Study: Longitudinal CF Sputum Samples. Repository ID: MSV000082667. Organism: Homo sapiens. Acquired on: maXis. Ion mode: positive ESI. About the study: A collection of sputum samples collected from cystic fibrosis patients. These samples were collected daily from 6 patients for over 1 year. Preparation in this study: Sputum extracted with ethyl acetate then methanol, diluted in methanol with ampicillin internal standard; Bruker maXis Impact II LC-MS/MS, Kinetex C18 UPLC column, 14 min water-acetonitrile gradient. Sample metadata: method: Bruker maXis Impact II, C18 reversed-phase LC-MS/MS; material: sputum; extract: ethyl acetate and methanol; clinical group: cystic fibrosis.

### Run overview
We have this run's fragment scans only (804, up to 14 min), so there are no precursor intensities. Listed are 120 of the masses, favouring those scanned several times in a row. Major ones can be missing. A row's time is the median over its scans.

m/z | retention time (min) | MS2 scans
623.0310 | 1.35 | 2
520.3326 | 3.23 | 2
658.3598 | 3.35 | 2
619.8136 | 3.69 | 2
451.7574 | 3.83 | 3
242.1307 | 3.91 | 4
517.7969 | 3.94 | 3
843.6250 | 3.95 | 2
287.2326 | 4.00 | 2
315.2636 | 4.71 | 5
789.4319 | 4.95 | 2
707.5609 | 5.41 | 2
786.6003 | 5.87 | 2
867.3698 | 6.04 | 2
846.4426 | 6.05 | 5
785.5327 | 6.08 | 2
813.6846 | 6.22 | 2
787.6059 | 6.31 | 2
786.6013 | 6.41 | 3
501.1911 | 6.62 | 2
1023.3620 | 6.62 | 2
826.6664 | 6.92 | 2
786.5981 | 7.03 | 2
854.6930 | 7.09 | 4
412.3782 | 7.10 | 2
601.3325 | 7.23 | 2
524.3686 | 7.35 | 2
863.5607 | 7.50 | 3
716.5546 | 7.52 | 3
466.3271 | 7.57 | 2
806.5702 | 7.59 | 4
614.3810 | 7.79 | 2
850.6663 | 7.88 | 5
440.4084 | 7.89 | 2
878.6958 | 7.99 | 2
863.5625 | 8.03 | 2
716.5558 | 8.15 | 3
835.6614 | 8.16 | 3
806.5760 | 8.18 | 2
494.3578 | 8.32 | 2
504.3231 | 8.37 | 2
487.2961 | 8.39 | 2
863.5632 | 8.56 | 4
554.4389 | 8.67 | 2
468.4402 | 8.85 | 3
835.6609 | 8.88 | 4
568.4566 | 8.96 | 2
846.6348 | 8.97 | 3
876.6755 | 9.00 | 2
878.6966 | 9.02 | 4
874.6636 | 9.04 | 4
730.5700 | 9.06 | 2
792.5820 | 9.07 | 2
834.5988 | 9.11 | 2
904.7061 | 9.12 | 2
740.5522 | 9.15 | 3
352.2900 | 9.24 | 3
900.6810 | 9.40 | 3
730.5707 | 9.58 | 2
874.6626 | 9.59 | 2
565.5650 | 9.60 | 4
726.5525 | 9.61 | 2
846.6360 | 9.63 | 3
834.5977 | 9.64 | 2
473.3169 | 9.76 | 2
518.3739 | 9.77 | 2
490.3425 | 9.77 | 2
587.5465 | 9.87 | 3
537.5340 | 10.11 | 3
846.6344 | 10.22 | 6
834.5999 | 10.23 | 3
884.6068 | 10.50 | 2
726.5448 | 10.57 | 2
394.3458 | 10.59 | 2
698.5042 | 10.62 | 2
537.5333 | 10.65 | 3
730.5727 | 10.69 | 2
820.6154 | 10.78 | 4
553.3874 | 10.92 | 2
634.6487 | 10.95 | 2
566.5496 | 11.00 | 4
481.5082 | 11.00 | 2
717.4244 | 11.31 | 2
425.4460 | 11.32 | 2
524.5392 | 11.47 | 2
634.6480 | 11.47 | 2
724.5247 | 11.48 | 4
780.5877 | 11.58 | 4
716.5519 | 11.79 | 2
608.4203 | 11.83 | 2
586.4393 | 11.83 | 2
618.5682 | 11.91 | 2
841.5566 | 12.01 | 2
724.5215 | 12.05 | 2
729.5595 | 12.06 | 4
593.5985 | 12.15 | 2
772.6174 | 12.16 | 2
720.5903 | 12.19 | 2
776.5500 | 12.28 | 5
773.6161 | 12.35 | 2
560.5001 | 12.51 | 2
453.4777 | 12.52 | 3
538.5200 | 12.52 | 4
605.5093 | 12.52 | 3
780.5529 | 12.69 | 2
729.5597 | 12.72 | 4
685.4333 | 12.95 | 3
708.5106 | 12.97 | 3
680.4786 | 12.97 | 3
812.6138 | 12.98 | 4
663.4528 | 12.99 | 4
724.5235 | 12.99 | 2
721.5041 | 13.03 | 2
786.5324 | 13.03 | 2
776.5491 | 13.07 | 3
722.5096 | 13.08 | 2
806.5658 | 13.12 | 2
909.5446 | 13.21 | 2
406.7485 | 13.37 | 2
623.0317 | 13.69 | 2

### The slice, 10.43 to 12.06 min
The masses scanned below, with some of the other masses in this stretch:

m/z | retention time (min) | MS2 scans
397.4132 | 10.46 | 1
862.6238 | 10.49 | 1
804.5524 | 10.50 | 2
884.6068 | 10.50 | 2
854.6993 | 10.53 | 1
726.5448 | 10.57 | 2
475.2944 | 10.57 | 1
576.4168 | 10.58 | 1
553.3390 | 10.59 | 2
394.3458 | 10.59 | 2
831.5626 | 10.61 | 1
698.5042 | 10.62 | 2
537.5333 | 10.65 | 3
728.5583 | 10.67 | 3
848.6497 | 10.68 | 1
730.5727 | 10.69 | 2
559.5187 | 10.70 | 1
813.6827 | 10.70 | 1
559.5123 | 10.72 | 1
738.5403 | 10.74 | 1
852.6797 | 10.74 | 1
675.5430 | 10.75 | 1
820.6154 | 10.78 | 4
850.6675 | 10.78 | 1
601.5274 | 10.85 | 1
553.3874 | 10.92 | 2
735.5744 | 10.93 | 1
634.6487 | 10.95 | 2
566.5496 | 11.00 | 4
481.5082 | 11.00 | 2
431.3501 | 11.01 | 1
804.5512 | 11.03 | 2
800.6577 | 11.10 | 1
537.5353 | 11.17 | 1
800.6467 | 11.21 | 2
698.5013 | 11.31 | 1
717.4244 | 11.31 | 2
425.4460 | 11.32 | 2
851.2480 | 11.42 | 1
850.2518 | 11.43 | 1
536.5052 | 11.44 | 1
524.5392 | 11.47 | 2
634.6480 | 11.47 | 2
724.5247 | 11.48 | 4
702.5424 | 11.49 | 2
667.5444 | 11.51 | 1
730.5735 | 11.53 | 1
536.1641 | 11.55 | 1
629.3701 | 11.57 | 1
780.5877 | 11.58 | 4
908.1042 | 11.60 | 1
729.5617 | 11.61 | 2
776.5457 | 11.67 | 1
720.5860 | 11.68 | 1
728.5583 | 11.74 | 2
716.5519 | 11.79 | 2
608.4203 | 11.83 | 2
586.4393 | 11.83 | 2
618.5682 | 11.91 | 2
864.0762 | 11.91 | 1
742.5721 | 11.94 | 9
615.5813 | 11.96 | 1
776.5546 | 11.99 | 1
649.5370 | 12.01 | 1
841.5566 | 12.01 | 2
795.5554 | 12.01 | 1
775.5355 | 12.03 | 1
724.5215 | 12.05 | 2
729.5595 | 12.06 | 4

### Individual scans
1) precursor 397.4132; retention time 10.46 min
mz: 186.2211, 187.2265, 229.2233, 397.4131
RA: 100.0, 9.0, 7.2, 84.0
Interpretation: Candidate ion formulas, none certain: C25H53N2O+ 0.26.

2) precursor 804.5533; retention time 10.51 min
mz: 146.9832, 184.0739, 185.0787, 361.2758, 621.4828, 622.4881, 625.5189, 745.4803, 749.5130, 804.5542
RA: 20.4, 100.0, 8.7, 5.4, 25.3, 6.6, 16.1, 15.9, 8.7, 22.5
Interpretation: Likely the lipid PC 38:7 (C46H78NO8P, [M+H]+).
Peaks: 804.5542 C46H79NO8P+ precursor; 749.5130 C43H74O8P+ loss of C3H5N; 745.4803 C43H70O8P+ loss of C3H9N; 361.2758 C23H37O3+

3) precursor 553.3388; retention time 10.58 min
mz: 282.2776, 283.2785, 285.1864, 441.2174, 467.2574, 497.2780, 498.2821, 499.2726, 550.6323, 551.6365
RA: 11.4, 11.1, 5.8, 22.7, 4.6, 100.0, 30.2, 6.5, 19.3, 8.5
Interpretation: Best ion formula, uncertain: C32H51NaO4P+. Another ion of the same compound would help confirm this.
Peaks: 497.2780 C28H43NaO4P+ loss of C4H8; 441.2174 C24H35NaO4P+ loss of C8H16

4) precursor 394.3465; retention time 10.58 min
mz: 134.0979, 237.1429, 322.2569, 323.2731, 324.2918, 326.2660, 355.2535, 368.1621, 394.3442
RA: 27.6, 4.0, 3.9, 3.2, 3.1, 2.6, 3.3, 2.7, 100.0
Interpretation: Candidate ion formulas, none certain: C28H44N+ 0.57. Under C28H44N+: fragments: 323.2731 C24H35+, 134.0979 C9H12N+.

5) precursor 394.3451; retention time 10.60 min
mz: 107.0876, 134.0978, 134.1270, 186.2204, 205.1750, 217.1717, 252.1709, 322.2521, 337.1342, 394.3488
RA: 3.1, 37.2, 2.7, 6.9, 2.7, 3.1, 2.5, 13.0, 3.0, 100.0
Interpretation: Tentatively DODPA, CC(C)(C)CC(C)(C)c1ccc(Nc2ccc(C(C)(C)CC(C)(C)C)cc2)cc1 (C28H43N, [M+H]+). Class: Benzene and substituted derivatives. This scan alone may not settle the call.
Possible structures for C28H43N [M+H]+ (probability): DODPA, CC(C)(C)CC(C)(C)c1ccc(Nc2ccc(C(C)(C)CC(C)(C)C)cc2)cc1: 66%; CCCCCC(C)(C)c1ccc(Nc2ccc(C(C)(C)CCCCC)cc2)cc1: 11%; CCC(C)(C)C(C)(C)c1ccc(Nc2ccc(C(C)(C)C(C)(C)CC)cc2)cc1: 4%; not listed: 19%
Peaks: 394.3488 C28H44N+ precursor; 322.2521 C23H32N+ loss of C5H12; 134.0978 C9H12N+

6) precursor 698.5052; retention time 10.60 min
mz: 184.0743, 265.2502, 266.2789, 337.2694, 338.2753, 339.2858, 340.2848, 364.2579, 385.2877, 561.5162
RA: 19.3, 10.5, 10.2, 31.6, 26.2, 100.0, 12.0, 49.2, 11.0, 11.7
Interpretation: Not annotated.

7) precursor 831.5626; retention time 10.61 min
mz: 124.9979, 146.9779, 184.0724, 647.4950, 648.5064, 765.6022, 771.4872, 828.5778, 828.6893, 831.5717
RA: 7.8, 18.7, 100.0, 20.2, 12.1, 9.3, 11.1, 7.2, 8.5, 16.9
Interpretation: Best ion formula, uncertain: C47H80N2O8P+.
Peaks: 831.5717 C47H80N2O8P+ precursor; 771.4872 C44H70NO8P+•; 124.9979 C4HN2O3+

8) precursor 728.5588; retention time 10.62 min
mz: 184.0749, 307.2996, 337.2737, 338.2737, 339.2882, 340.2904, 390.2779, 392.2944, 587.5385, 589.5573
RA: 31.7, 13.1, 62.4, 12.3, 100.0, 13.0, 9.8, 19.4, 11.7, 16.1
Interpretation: Ion formula C41H79NO7P+; adduct and structure open. Class: Glycerophospholipids.
Peaks: 589.5573 C39H73O3+ loss of C2H6NO4P; 587.5385 C39H71O3+ loss of C2H8NO4P; 390.2779 C20H41NO4P+; 337.2737 C21H37O3+; 307.2996 C21H39O+

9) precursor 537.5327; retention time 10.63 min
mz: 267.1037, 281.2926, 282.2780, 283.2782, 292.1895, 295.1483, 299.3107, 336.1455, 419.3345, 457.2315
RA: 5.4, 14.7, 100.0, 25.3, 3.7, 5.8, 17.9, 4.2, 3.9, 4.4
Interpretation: Ion formula C34H69N2O2+; adduct and structure open. This scan alone may not settle the call.

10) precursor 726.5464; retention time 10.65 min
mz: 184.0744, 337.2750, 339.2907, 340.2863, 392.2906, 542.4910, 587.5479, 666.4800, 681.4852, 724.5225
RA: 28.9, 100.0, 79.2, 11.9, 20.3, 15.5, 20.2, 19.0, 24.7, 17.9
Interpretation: C41H77NO7P+; most likely C41H76NO7P as [M+H]+. No structure assigned. Class: Glycerophospholipids. This scan alone may not settle the call.
Peaks: 681.4852 C39H70O7P+ loss of C2H7N; 340.2863 C20H38NO3+; 339.2907 C21H39O3+; 337.2750 C21H37O3+

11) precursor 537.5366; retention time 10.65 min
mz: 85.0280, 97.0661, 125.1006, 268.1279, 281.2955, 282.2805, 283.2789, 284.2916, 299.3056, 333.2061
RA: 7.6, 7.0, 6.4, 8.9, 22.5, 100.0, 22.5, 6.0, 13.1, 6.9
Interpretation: Tentatively N-[2-(hexadecanoylamino)ethyl]hexadecanamide, CCCCCCCCCCCCCCCC(=O)NCCNC(=O)CCCCCCCCCCCCCCC or a related isomer (C34H68N2O2, [M+H]+). Class: Fatty Acyls.
Peaks: 299.3056 C18H39N2O+; 282.2805 C18H36NO+; 281.2955 C18H37N2+; 97.0661 C6H9O+; 85.0280 C4H5O2+

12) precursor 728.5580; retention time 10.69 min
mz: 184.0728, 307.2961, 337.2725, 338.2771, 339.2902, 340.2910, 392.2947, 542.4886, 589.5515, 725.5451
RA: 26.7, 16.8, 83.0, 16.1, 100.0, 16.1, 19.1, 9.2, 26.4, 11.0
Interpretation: Lipid PE O-36:3 (C41H78NO7P, [M+H]+); chains and positions are not fixed.
Peaks: 339.2902 C21H39O3+

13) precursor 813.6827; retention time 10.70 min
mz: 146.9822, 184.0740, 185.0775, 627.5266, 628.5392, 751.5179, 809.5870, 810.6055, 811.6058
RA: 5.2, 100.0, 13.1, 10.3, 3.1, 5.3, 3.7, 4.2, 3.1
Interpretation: C47H94N2O6P+; most likely C47H93N2O6P as [M+H]+. No structure assigned. Class: Sphingolipids.
Peaks: 627.5266 C36H72N2O4P+ loss of C11H22O2

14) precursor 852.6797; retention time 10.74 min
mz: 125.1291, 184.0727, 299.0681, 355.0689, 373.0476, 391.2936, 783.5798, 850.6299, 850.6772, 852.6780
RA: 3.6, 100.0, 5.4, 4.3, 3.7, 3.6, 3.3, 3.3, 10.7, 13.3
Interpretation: Level 3: PC O-42:4 | C50H94NO7P | [M+H]+.
Peaks: 852.6780 C50H95NO7P+ precursor; 299.0681 C13H16O6P+

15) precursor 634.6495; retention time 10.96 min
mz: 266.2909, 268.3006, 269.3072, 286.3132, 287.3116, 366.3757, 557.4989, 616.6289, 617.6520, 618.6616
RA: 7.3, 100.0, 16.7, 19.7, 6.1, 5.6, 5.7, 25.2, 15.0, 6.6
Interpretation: Ion formula C42H84NO2+; adduct and structure open.
Possible structures for C42H83NO2 [M+H]+ (probability): N-[(2S,3R)-3-hydroxyoctadecan-2-yl]tetracos-15-enamide, CCCCCCCCC=CCCCCCCCCCCCCCC(=O)NC(C)C(O)CCCCCCCCCCCCCCC: 10%; N-[(E,2S,3R)-3-hydroxyoctadec-4-en-2-yl]tetracosanamide, CCCCCCCCCCCCCC=CC(O)C(C)NC(=O)CCCCCCCCCCCCCCCCCCCCCCC: 5%; not listed: 85%
Peaks: 366.3757 C24H48NO+; 286.3132 C18H40NO+; 268.3006 C18H38N+

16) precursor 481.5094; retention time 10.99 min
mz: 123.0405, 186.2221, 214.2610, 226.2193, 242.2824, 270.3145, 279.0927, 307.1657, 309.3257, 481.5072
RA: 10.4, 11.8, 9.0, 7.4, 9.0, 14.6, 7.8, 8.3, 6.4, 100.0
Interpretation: Best ion formula, uncertain: C31H65N2O+. This scan alone may not settle the call.

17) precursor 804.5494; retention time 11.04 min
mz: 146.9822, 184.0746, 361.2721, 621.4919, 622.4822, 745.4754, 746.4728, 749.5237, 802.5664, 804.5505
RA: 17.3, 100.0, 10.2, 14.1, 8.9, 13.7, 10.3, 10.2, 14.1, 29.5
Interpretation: C46H79NO8P+; most likely C46H78NO8P as [M+H]+. No structure assigned. Class: Glycerophospholipids.
Peaks: 804.5505 C46H79NO8P+ precursor; 621.4919 C41H65O4+ loss of C5H14NO4P

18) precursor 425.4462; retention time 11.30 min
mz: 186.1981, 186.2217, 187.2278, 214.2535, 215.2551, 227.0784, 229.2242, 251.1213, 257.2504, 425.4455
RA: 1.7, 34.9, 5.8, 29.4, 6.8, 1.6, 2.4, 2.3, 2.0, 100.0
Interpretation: Best ion formula, uncertain: C27H57N2O+. This scan alone may not settle the call.
Peaks: 425.4455 C27H57N2O+ precursor; 214.2535 C14H32N+; 186.2217 C12H28N+

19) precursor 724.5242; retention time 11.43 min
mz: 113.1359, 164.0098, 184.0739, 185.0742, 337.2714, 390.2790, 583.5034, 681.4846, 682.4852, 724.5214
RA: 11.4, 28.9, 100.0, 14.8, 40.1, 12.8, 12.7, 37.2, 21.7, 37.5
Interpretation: Ion formula C39H76NNaO7P+; adduct and structure open. Class: Glycerophospholipids. Another ion of the same compound would help confirm this.
Peaks: 724.5214 C39H76NNaO7P+ precursor; 682.4852 C36H70NNaO7P+ loss of C3H6; 681.4846 C37H71NaO7P+ loss of C2H5N; 337.2714 C19H38NaO3+; 164.0098 C2H8NNaO4P+

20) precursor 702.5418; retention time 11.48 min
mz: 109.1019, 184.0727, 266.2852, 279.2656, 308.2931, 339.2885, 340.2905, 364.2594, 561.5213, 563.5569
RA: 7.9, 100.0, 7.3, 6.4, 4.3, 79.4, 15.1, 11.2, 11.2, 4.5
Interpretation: Ion formula C39H77NO7P+; adduct and structure open.
Peaks: 339.2885 C21H39O3+; 266.2852 C18H36N+; 109.1019 C8H13+

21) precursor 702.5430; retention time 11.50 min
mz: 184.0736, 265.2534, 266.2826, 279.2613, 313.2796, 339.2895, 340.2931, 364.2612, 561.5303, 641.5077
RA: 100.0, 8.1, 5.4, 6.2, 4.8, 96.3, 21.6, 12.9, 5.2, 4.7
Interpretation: Ion formula C39H77NO7P+; adduct and structure open. Class: Glycerophospholipids.
Peaks: 364.2612 C18H39NO4P+; 339.2895 C21H39O3+; 265.2534 C18H33O+

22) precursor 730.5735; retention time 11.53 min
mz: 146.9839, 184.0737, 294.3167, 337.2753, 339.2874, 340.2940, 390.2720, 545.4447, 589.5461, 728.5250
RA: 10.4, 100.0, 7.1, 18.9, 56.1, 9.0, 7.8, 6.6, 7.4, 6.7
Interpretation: Ion formula C41H81NO7P+; adduct and structure open. Class: Glycerophospholipids.
Peaks: 337.2753 C21H37O3+; 294.3167 C20H40N+; 146.9839 C4H4O4P+

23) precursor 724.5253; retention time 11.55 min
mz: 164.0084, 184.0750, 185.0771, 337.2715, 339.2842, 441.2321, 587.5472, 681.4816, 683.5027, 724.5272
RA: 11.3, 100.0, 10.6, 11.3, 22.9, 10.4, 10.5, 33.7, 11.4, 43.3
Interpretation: Ion formula C39H76NNaO7P+; adduct and structure open. Class: Glycerophospholipids. Another ion of the same compound would help confirm this.
Peaks: 724.5272 C39H76NNaO7P+ precursor; 681.4816 C37H71NaO7P+ loss of C2H5N; 337.2715 C19H38NaO3+; 164.0084 C2H8NNaO4P+

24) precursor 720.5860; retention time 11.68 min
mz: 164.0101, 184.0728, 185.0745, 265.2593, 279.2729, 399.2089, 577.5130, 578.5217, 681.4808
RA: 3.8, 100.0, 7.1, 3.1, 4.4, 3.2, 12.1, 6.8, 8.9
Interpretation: [M+H]+ of PC O-32:0, C40H82NO7P (rule-based lipid annotation). Only the total of carbons and double bonds is known.

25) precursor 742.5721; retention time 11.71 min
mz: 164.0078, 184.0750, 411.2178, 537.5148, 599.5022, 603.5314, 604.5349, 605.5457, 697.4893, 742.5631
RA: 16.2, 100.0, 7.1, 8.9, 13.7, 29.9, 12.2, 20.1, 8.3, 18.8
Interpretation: Lipid: PC O-34:3 (C42H80NO7P, [M+H]+).
Peaks: 599.5022 C39H67O4+

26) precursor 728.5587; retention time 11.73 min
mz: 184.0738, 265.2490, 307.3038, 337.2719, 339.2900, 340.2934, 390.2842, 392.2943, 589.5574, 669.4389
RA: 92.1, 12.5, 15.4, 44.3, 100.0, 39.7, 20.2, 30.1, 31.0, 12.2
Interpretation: Ion formula C41H79NO7P+; adduct and structure open. Class: Glycerophospholipids.
Peaks: 589.5574 C39H73O3+ loss of C2H6NO4P; 339.2900 C21H39O3+

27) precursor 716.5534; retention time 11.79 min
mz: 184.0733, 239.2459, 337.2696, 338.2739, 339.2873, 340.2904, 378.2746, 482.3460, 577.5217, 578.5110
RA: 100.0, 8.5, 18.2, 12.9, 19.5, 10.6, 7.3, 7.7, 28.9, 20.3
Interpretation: Level 3: PC O-32:2 | C40H78NO7P | [M+H]+. Only the total of carbons and double bonds is known.
Peaks: 577.5217 C37H69O4+ loss of C3H10NO3P

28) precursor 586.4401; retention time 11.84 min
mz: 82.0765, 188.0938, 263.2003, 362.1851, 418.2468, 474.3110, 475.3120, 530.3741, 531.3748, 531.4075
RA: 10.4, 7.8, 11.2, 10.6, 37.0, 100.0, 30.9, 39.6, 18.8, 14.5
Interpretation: Best ion formula, uncertain: C36H61NO3P+. This scan alone may not settle the call.

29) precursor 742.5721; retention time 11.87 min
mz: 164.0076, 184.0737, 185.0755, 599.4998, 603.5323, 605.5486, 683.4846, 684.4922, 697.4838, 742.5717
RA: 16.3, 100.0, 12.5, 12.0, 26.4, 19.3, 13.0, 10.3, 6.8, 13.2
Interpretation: [M+H]+ of PC O-34:3, C42H80NO7P (rule-based lipid annotation).
Peaks: 742.5717 C42H81NO7P+ precursor; 605.5486 C39H73O4+ loss of C3H8NO3P

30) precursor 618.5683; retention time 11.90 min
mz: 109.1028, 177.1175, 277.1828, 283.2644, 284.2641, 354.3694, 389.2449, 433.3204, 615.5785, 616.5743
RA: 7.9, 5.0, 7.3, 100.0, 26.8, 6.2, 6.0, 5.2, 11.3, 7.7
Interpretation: Candidate ion formulas, none certain: C36H76NO6+ 0.13.

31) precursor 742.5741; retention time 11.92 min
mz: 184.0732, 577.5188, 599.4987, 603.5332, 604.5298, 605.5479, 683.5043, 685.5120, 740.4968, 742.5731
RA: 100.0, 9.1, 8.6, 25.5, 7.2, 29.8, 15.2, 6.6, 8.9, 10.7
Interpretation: C42H81NO7P+; most likely C42H80NO7P as [M+H]+. No structure assigned. Class: Glycerophospholipids.
Peaks: 742.5731 C42H81NO7P+ precursor; 683.5043 C39H72O7P+ loss of C3H9N; 604.5298 C38H70NO4+ loss of C4H11O3P; 603.5332 C39H71O4+ loss of C3H10NO3P; 577.5188 C37H69O4+ loss of C5H12NO3P

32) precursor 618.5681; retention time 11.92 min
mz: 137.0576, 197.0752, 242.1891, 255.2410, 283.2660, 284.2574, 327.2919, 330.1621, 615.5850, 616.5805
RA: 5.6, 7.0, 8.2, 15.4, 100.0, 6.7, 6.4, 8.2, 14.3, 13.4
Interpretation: Candidate ion formulas, none certain: C36H76NO6+ 0.15.

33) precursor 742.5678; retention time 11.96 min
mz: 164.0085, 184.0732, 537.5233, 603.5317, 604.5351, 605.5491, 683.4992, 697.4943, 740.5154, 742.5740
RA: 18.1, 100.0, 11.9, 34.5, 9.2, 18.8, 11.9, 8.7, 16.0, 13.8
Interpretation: C42H81NO7P+; most likely C42H80NO7P as [M+H]+. No structure assigned. This scan alone may not settle the call.
Peaks: 742.5740 C42H81NO7P+ precursor; 683.4992 C39H72O7P+ loss of C3H9N; 605.5491 C39H73O4+ loss of C3H8NO3P; 537.5233 C35H69O3+

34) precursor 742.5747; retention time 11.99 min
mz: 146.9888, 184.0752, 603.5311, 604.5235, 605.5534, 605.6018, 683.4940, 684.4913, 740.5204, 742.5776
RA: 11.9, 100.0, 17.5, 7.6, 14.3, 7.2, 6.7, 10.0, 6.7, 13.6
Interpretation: Level 3: PC O-34:3 | C42H80NO7P | [M+H]+. Sum composition; the individual chains are not resolved.
Peaks: 742.5776 C42H81NO7P+ precursor; 605.5534 C39H73O4+ loss of C3H8NO3P

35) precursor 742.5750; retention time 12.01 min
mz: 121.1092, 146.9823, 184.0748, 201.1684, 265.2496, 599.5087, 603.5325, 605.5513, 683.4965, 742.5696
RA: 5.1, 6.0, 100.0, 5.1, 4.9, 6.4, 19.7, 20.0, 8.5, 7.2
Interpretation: Likely the lipid PC O-34:3 (C42H80NO7P, [M+H]+). This scan alone may not settle the call.
Peaks: 605.5513 C39H73O4+ loss of C3H8NO3P; 599.5087 C39H67O4+

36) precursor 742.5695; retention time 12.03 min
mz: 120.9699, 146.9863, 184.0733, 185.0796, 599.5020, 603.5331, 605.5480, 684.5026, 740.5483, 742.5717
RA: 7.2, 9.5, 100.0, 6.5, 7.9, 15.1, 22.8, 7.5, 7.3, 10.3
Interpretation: Likely the lipid PC O-34:3 (C42H80NO7P, [M+H]+). This scan alone may not settle the call.
Peaks: 742.5717 C42H81NO7P+ precursor; 684.5026 C38H71NO7P+ loss of C4H10; 603.5331 C39H71O4+ loss of C3H10NO3P; 599.5020 C39H67O4+; 120.9699 C2H2O4P+

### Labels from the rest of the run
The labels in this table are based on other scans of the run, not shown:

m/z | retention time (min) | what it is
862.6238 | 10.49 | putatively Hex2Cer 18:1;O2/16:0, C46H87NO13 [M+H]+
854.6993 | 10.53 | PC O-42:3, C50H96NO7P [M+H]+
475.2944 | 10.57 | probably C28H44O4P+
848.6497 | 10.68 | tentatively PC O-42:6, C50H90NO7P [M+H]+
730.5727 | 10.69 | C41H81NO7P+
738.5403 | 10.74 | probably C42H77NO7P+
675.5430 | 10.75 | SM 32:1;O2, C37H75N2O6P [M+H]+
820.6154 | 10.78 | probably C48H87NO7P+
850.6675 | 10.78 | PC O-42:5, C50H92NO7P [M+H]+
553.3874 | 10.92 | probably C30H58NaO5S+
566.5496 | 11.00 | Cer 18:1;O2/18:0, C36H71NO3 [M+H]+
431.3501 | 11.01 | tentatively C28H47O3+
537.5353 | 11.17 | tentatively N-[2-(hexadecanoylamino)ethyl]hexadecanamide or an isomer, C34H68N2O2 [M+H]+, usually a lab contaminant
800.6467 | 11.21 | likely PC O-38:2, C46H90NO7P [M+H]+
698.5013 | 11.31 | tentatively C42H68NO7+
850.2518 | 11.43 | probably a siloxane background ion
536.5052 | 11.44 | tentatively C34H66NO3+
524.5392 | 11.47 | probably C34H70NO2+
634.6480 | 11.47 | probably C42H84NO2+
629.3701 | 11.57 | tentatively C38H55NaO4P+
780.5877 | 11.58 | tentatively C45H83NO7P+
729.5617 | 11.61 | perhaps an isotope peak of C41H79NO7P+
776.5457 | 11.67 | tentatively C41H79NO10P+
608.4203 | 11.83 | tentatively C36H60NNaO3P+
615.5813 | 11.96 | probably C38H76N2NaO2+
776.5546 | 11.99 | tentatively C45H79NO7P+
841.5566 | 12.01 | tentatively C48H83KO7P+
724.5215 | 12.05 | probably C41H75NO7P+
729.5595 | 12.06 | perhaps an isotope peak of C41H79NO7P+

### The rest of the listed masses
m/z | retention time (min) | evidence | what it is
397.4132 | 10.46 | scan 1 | not assigned
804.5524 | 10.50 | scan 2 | likely PC 38:7, C46H78NO8P [M+H]+
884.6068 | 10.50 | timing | probably [M+Na]+ of the molecule that gives 862.6238 (putatively Hex2Cer 18:1;O2/16:0)
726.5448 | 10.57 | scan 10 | probably C41H76NO7P [M+H]+
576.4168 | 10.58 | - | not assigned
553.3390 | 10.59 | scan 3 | tentatively C32H51NaO4P+
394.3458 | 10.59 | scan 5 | tentatively DODPA, C28H43N [M+H]+, usually a lab contaminant
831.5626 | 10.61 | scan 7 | tentatively C47H80N2O8P+
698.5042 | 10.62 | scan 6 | not assigned
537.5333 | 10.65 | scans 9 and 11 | tentatively N-[2-(hexadecanoylamino)ethyl]hexadecanamide or an isomer, C34H68N2O2 [M+H]+, usually a lab contaminant
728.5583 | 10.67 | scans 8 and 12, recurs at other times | PE O-36:3, C41H78NO7P [M+H]+ (perhaps background, or a peak's tail)
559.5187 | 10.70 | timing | probably [M+Na]+ of the molecule that gives 537.5333 (tentatively N-[2-(hexadecanoylamino)ethyl]hexadecanamide or an isomer), usually a lab contaminant
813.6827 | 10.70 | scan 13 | probably C47H93N2O6P [M+H]+
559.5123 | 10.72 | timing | probably [M+Na]+ of the molecule that gives 537.5333 (tentatively N-[2-(hexadecanoylamino)ethyl]hexadecanamide or an isomer), usually a lab contaminant
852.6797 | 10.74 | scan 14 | PC O-42:4, C50H94NO7P [M+H]+
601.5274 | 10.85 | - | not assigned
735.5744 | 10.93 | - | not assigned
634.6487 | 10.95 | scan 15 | C42H84NO2+
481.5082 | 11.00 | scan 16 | tentatively C31H65N2O+
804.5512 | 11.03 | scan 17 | probably C46H78NO8P [M+H]+
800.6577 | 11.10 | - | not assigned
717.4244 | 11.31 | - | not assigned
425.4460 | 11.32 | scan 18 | tentatively C27H57N2O+
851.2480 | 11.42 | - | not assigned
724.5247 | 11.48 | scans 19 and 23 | probably C39H76NNaO7P+
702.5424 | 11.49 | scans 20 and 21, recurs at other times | C39H77NO7P+ (perhaps background, or a peak's tail)
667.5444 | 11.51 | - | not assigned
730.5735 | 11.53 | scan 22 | C41H81NO7P+
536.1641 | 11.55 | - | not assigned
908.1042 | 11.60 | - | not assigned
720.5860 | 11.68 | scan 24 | PC O-32:0, C40H82NO7P [M+H]+
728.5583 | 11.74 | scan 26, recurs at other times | C41H79NO7P+ (perhaps background, or a peak's tail)
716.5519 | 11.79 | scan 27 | PC O-32:2, C40H78NO7P [M+H]+
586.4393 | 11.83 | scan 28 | tentatively C36H61NO3P+
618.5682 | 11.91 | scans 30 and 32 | not assigned
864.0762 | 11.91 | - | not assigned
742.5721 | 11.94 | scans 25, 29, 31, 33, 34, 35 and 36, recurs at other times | PC O-34:3, C42H80NO7P [M+H]+ (perhaps background, or a peak's tail)
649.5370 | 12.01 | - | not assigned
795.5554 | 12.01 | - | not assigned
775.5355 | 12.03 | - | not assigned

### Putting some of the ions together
- At 10.49 min, 2 masses probably come from one molecule, putatively Hex2Cer 18:1;O2/16:0 (C46H87NO13): 862.6238 [M+H]+ and 884.6068 [M+Na]+.
- At 10.65 min, 3 masses probably come from one molecule, tentatively N-[2-(hexadecanoylamino)ethyl]hexadecanamide or an isomer (C34H68N2O2), usually a lab contaminant: 537.5333 [M+H]+, 559.5123 [M+Na]+ and 559.5187 [M+Na]+.